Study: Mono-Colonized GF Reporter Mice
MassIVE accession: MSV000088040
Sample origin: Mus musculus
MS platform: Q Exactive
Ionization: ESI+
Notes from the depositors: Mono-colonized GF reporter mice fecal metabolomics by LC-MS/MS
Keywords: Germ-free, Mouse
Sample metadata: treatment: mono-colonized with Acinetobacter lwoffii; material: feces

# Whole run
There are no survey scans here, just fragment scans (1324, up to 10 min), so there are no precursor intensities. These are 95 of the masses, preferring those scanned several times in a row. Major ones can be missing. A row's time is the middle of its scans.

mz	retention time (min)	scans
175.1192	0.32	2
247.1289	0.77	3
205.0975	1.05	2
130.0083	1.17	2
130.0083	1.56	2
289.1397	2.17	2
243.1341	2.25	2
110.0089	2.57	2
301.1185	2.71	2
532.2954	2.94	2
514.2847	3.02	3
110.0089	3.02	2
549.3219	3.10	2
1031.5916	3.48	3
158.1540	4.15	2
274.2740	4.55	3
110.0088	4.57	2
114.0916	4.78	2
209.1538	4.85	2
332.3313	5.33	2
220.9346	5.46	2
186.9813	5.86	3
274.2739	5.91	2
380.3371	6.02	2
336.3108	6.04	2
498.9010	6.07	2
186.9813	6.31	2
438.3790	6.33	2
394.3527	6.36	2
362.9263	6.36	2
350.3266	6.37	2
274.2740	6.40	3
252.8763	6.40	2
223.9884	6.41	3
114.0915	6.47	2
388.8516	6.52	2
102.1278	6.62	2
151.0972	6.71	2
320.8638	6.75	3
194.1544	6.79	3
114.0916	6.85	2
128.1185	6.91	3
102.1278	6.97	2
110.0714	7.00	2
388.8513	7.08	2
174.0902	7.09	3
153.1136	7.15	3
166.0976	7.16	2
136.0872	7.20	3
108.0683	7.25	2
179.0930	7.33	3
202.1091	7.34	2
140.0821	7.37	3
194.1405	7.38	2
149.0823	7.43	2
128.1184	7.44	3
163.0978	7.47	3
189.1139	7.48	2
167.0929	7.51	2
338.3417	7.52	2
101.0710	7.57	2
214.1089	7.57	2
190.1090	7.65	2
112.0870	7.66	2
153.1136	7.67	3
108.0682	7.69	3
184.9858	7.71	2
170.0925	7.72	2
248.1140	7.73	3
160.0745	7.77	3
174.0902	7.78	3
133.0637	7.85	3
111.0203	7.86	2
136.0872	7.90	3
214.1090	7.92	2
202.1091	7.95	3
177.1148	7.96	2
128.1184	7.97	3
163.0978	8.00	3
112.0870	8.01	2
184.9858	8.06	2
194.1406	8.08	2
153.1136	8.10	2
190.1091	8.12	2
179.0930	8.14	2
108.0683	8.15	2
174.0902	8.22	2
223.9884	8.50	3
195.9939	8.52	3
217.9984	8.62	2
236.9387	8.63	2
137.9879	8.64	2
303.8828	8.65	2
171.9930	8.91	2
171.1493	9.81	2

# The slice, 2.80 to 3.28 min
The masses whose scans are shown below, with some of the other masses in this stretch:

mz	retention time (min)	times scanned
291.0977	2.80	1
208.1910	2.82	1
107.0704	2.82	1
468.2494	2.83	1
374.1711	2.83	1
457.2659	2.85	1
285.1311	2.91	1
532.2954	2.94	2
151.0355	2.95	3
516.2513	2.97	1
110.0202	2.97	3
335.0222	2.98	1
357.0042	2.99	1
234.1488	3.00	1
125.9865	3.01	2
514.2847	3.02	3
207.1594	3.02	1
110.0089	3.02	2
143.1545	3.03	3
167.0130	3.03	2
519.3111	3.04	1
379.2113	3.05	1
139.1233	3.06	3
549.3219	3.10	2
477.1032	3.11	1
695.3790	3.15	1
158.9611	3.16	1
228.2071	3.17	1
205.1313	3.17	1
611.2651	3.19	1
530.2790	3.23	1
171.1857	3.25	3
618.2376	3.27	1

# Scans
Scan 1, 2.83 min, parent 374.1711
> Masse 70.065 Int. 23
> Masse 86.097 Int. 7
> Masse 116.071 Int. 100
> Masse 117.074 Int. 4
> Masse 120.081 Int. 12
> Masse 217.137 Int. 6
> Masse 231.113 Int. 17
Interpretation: Tentatively O=C1CCC(C(=O)NC(Cc2ccccc2)C(=O)N2CCCC2C(=O)O)N1 or a related isomer (C19H23N3O5, [M+H]+). Estimated probability 0.60.
Annotated peaks:
- 70.065: C4H8N+
- 86.097: C5H12N+
- 116.071: C5H10NO2+
- 120.081: C8H10N+
- 231.113: C13H15N2O2+

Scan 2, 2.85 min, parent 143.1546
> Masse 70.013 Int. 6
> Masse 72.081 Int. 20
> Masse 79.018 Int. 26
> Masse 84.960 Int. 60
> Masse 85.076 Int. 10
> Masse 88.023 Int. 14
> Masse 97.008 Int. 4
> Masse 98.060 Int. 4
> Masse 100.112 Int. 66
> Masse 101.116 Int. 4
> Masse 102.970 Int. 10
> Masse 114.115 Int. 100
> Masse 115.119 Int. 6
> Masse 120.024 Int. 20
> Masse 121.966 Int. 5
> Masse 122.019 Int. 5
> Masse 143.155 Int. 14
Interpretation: Ion C8H19N2+, likely [M+H]+ of C8H18N2; structure open. Estimated probability 0.74.
Annotated peaks:
- 72.081: C4H10N+ loss of C4H9N
- 85.076: C4H9N2+ loss of C4H10
- 100.112: C6H14N+ loss of C2H5N
- 143.155: precursor

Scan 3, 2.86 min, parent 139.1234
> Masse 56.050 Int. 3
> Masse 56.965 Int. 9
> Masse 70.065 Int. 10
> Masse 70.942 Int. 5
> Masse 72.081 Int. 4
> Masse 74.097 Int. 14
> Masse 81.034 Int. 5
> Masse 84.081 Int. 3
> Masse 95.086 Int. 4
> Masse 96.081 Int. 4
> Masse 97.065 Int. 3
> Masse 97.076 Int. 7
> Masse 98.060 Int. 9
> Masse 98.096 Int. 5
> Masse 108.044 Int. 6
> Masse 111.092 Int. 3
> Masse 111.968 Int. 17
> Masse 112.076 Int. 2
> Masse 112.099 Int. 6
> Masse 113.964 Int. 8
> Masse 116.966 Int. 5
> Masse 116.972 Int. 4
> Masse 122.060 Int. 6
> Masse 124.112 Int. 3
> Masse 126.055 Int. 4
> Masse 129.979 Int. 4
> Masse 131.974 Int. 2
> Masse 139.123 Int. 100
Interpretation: Tentative composition C8H15N2+. The call may need more than this one scan.

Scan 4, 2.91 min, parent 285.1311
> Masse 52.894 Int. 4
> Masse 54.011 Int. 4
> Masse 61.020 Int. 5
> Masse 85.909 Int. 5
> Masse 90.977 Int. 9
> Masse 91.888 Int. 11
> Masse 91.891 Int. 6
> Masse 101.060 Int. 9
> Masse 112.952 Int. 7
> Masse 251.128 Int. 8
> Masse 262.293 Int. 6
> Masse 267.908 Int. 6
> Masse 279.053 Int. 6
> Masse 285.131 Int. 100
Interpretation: Tentative composition C12H22NaO6+. This scan alone may not settle the call.

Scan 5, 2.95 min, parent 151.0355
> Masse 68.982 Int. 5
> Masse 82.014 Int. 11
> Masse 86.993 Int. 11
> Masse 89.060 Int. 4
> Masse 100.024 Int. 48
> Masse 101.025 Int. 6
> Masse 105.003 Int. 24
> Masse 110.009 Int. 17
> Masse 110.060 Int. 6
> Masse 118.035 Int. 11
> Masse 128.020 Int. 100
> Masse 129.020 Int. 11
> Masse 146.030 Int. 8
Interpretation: Likely magnesium adduct ion: MgC5H7N2O2+. Estimated probability 0.79.

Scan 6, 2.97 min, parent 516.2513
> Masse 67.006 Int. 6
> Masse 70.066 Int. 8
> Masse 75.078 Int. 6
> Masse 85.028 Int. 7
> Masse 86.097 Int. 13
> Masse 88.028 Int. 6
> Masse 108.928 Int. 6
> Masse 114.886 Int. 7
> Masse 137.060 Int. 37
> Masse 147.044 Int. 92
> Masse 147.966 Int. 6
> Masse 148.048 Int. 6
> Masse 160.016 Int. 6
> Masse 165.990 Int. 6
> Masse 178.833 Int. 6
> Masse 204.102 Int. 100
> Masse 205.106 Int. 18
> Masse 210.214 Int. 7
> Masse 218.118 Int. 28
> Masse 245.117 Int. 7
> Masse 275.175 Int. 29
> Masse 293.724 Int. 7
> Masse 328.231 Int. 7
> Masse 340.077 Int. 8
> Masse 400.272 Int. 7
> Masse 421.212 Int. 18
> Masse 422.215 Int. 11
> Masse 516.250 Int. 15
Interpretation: By mass alone: 86.097 C5H12N+, 85.028 C4H5O2+, 70.066 C4H8N+.

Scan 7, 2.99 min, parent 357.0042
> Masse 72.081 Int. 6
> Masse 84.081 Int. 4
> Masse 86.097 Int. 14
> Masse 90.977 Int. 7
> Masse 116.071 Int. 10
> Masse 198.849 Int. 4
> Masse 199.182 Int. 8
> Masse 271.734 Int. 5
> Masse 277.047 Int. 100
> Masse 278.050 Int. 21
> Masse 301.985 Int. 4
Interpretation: Mass differences fit SO3 to 277.047. By mass alone: 116.071 C5H10NO2+, 86.097 C5H12N+, 72.081 C4H10N+.

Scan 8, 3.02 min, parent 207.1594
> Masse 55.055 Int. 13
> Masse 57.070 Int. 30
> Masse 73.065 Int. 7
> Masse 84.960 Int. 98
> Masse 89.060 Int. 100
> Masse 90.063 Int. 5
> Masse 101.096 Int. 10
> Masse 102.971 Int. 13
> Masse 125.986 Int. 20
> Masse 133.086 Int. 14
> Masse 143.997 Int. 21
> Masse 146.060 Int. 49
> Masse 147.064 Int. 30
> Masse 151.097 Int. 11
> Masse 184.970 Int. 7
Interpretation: Likely Triethylene glycol monobutyl ether, CCCCOCCOCCOCCO (C10H22O4, [M+H]+). Some main peaks are unassigned, so the spectrum may be mixed.

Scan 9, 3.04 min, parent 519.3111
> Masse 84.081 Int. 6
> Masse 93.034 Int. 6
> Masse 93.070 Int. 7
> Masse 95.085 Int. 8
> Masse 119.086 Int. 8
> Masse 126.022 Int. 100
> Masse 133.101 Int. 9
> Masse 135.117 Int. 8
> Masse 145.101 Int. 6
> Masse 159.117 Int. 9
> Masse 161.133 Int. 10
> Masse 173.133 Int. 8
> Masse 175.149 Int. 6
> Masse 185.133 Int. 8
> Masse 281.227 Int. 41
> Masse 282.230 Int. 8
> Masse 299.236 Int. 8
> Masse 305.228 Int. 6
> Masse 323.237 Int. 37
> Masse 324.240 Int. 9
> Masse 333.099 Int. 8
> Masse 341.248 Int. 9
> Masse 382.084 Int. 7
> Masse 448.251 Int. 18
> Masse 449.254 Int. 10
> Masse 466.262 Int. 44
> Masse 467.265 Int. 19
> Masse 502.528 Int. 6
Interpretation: Ion C25H47N2O7S+, likely [M+NH4]+ of C25H43NO7S; structure open. Estimated probability 0.72.
Annotated peaks:
- 84.081: C5H10N+
- 93.034: C6H5O+
- 93.070: C7H9+
- 95.085: C7H11+
- 119.086: C9H11+
- 126.022: C2H8NO3S+
- 133.101: C10H13+
- 135.117: C10H15+
- 145.101: C11H13+
- 159.117: C12H15+
- 161.133: C12H17+
- 173.133: C13H17+
- 175.149: C13H19+
- 185.133: C14H17+
- 281.227: C21H29+
- 305.228: C23H29+
- 333.099: C14H21O7S+
- 341.248: C23H33O2+
- 448.251: C25H38NO4S+
- 466.262: C25H40NO5S+ loss of 2 H2O + NH3
Chance of each structure for C25H43NO7S [M+NH4]+:
- 0.10 CC(CC(=O)NCCS(=O)(=O)O)C1CCC2C3C(O)C(O)C4CC(O)CCC4(C)C3CCC12C (in silico)
- 0.08 CC(CC(=O)NCCS(=O)(=O)O)C1CCC2C3C(O)CC4CC(O)CCC4(C)C3CC(O)C12C
- 0.82 not listed

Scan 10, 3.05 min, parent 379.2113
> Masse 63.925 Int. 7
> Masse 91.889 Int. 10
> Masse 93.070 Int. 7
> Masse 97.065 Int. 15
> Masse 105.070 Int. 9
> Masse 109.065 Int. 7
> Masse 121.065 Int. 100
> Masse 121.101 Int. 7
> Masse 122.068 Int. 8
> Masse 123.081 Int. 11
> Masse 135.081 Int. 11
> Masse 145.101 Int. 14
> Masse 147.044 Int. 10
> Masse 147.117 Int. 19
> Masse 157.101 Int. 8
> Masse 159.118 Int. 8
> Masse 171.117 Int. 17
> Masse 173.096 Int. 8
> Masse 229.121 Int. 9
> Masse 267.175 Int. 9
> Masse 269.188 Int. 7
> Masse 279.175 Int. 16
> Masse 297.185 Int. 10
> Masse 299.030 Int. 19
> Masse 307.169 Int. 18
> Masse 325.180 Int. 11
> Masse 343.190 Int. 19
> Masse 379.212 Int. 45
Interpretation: Ion C21H31O6+, likely [M+H]+ of C21H30O6; structure open. Estimated probability 0.95.
Annotated peaks:
- 93.070: C7H9+
- 97.065: C6H9O+
- 105.070: C8H9+
- 109.065: C7H9O+
- 121.065: C8H9O+
- 121.101: C9H13+
- 123.081: C8H11O+
- 135.081: C9H11O+
- 145.101: C11H13+
- 147.044: C9H7O2+
- 147.117: C11H15+
- 157.101: C12H13+
- 159.118: C12H15+
- 171.117: C13H15+
- 173.096: C12H13O+
- 267.175: C19H23O+
- 279.175: C20H23O+
- 297.185: C20H25O2+
- 307.169: C21H23O2+
- 325.180: C21H25O3+ loss of 3 H2O
- 343.190: C21H27O4+ loss of 2 H2O
- 379.212: precursor
Chance of each structure for C21H30O6 [M+H]+:
- 0.10 CC12CCC(=O)C=C1CCC1C2C(O)CC2(C)C1CCC2(O)C(=O)C(O)O
- 0.06 18-hydroxycortisol, CC12CCC(=O)C=C1CCC1C2C(O)CC2(CO)C1CCC2(O)C(=O)CO
- 0.05 CC12CCC(=O)C=C1CCC1C2C(O)CC23COC(O)(CO)C2(O)CCC13
- 0.05 CC12CCC(=O)CC1=CCC1C2C(O)CC2(C)C1CC(O)C2(O)C(=O)CO
- 0.04 CC12CCC(=O)C=C1CCC1C2C(O)(O)CC2(C)C1CCC2(O)C(=O)CO
- 0.70 not listed

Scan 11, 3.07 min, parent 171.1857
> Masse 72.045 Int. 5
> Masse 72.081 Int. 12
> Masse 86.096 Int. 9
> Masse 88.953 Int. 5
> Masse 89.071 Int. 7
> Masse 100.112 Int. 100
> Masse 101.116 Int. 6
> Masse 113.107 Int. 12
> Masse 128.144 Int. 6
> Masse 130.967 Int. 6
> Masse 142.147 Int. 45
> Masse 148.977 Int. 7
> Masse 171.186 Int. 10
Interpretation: Ion C10H23N2+, likely [M+H]+ of C10H22N2; structure open. Estimated probability 0.89.
Annotated peaks:
- 72.081: C4H10N+ loss of C6H13N
- 86.096: C5H12N+ loss of C5H11N
- 100.112: C6H14N+ loss of C4H9N
- 113.107: C6H13N2+ loss of C4H10
- 128.144: C8H18N+ loss of C2H5N
- 171.186: precursor
Chance of each structure for C10H22N2 [M+H]+:
- 0.17 N,N,N',N'-tetraethylethene-1,2-diamine, CCN(C=CN(CC)CC)CC
- 0.83 not listed

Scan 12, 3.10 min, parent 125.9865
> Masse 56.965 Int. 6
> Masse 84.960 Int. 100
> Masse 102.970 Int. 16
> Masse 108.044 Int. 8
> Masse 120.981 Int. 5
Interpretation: Likely calcium adduct ion: CaC3H4NO2+. Estimated probability 0.65.

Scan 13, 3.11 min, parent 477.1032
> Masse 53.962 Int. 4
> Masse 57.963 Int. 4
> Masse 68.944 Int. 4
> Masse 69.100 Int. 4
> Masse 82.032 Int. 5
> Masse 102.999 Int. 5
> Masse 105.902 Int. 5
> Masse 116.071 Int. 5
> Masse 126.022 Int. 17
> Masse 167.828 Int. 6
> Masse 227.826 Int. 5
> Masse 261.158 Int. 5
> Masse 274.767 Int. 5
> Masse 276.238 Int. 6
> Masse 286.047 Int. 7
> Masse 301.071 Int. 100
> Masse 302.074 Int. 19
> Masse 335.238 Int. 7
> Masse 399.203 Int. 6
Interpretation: Tentative composition C22H21O12+. This scan alone may not settle the call. Estimated probability 0.73.
Annotated peaks:
- 301.071: C16H13O6+

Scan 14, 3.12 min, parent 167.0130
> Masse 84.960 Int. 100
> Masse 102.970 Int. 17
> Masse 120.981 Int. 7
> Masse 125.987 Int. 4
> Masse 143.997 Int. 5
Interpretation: Likely inorganic or metal-containing ion. Estimated probability 0.80.

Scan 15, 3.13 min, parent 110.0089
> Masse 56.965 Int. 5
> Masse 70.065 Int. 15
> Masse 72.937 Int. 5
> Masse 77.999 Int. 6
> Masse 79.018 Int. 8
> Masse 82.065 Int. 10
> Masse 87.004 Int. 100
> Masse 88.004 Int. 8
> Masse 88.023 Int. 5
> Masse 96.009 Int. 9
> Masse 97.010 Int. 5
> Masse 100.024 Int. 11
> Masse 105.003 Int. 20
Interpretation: Likely magnesium adduct ion: MgC3H4NO2+. Estimated probability 0.94.

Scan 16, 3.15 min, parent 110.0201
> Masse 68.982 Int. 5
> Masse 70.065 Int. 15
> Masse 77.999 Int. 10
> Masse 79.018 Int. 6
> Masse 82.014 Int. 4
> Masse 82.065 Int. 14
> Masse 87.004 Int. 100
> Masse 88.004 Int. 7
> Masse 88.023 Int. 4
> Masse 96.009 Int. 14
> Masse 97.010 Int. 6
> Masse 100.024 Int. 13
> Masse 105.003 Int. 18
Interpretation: Likely inorganic or metal-containing ion. Estimated probability 0.91.

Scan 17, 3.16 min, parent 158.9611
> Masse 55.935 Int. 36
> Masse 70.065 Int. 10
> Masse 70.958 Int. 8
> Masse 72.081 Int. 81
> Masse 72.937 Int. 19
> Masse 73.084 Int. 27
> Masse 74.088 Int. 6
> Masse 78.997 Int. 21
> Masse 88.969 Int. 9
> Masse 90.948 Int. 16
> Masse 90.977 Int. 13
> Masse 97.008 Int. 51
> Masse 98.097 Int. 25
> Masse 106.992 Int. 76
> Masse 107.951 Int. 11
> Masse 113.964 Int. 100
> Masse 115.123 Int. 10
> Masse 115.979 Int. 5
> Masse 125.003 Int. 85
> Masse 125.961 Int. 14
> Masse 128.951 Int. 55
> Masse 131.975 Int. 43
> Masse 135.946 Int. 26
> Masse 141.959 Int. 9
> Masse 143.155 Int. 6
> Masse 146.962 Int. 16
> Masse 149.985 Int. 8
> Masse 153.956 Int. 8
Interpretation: Likely inorganic or metal-containing ion. Estimated probability 0.80.

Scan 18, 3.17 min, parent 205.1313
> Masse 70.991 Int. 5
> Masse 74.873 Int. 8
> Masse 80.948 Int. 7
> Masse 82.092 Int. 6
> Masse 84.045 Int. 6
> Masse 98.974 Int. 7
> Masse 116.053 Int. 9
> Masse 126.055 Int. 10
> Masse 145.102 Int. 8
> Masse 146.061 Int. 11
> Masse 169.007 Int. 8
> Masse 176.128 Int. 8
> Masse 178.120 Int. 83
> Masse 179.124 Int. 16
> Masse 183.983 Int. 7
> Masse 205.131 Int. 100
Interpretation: Ion formula C10H18N2NaO+; adduct and structure open. This scan alone may not settle the call. Estimated probability 0.93.
Annotated peaks:
- 84.045: C4H6NO+
- 178.120: C9H17NNaO+ loss of HCN
- 205.131: precursor

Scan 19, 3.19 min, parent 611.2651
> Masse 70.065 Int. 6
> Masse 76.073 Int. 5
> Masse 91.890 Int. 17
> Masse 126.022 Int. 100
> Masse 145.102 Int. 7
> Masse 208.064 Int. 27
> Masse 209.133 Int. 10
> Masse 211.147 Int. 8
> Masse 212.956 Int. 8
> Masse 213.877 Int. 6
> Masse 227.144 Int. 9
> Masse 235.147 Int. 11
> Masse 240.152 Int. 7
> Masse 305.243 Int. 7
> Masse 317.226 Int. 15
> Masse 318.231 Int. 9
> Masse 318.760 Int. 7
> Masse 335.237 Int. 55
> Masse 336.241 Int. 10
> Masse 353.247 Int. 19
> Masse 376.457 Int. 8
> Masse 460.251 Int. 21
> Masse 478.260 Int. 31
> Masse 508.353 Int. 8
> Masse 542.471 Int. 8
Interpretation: Ion C26H47N2O10S2+, likely [M+NH4]+ of C26H43NO10S2; structure open. Estimated probability 0.72.
Annotated peaks:
- 70.065: C4H8N+
- 126.022: C2H8NO3S+
- 145.102: C11H13+
- 208.064: C7H14NO4S+
- 211.147: C16H19+
- 227.144: C16H19O+
- 305.243: C15H33N2O4+
- 460.251: C23H40O7S+•
Chance of each structure for C26H43NO10S2 [M+NH4]+:
- 0.12 CC(CCC(=O)NCCS(=O)(=O)O)C1CCC2C3C(=O)CC4CC(OS(=O)(=O)O)CCC4(C)C3CC(O)C12C (in silico)
- 0.88 not listed

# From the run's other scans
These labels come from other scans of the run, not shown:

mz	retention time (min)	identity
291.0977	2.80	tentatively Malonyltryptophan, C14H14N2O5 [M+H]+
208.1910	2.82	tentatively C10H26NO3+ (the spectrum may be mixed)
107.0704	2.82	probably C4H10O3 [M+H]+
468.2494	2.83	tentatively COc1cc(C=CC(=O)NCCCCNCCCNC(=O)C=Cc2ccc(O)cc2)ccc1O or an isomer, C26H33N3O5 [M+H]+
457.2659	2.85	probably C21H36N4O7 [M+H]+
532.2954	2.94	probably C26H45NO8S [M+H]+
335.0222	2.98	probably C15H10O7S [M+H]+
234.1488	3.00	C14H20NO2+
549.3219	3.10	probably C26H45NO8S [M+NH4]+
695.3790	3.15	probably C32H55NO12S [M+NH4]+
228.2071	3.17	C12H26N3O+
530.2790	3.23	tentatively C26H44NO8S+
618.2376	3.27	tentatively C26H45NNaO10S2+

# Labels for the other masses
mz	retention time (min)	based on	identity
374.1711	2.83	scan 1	tentatively O=C1CCC(C(=O)NC(Cc2ccccc2)C(=O)N2CCCC2C(=O)O)N1 or an isomer, C19H23N3O5 [M+H]+
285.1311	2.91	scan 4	tentatively C12H22NaO6+
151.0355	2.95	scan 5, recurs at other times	probably a magnesium adduct ion (perhaps background, or a peak's tail)
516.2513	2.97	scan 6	no label
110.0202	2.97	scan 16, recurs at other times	probably an inorganic or metal-containing ion (perhaps background, or a peak's tail)
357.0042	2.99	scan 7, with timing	probably [M+Na]+ of the molecule that gives 335.0222 (C15H10O7S)
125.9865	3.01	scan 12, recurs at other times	probably a calcium adduct ion (perhaps background, or a peak's tail)
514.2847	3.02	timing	probably [M+H-H2O]+ of the molecule that gives 532.2954 (C26H45NO8S)
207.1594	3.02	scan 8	likely Triethylene glycol monobutyl ether, C10H22O4 [M+H]+ (the spectrum may be mixed), usually a lab contaminant
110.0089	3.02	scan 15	probably a magnesium adduct ion
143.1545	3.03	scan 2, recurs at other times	probably C8H18N2 [M+H]+ (perhaps background, or a peak's tail)
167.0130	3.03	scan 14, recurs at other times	probably an inorganic or metal-containing ion (perhaps background, or a peak's tail)
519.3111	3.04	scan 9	probably C25H43NO7S [M+NH4]+
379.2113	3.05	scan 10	probably C21H30O6 [M+H]+
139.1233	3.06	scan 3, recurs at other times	tentatively C8H15N2+ (perhaps background, or a peak's tail)
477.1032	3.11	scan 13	tentatively C22H21O12+
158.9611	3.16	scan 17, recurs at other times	probably an inorganic or metal-containing ion (perhaps background, or a peak's tail)
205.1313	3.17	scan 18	probably C10H18N2NaO+
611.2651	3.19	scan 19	probably C26H43NO10S2 [M+NH4]+
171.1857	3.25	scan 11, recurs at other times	probably C10H22N2 [M+H]+ (perhaps background, or a peak's tail)

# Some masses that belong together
- At 2.94 min, 2 masses probably come from one molecule, C26H45NO8S: 532.2954 [M+H]+ and 514.2847 [M+H-H2O]+.
- At 2.98 min, 2 masses probably come from one molecule, C15H10O7S: 335.0222 [M+H]+ and 357.0042 [M+Na]+.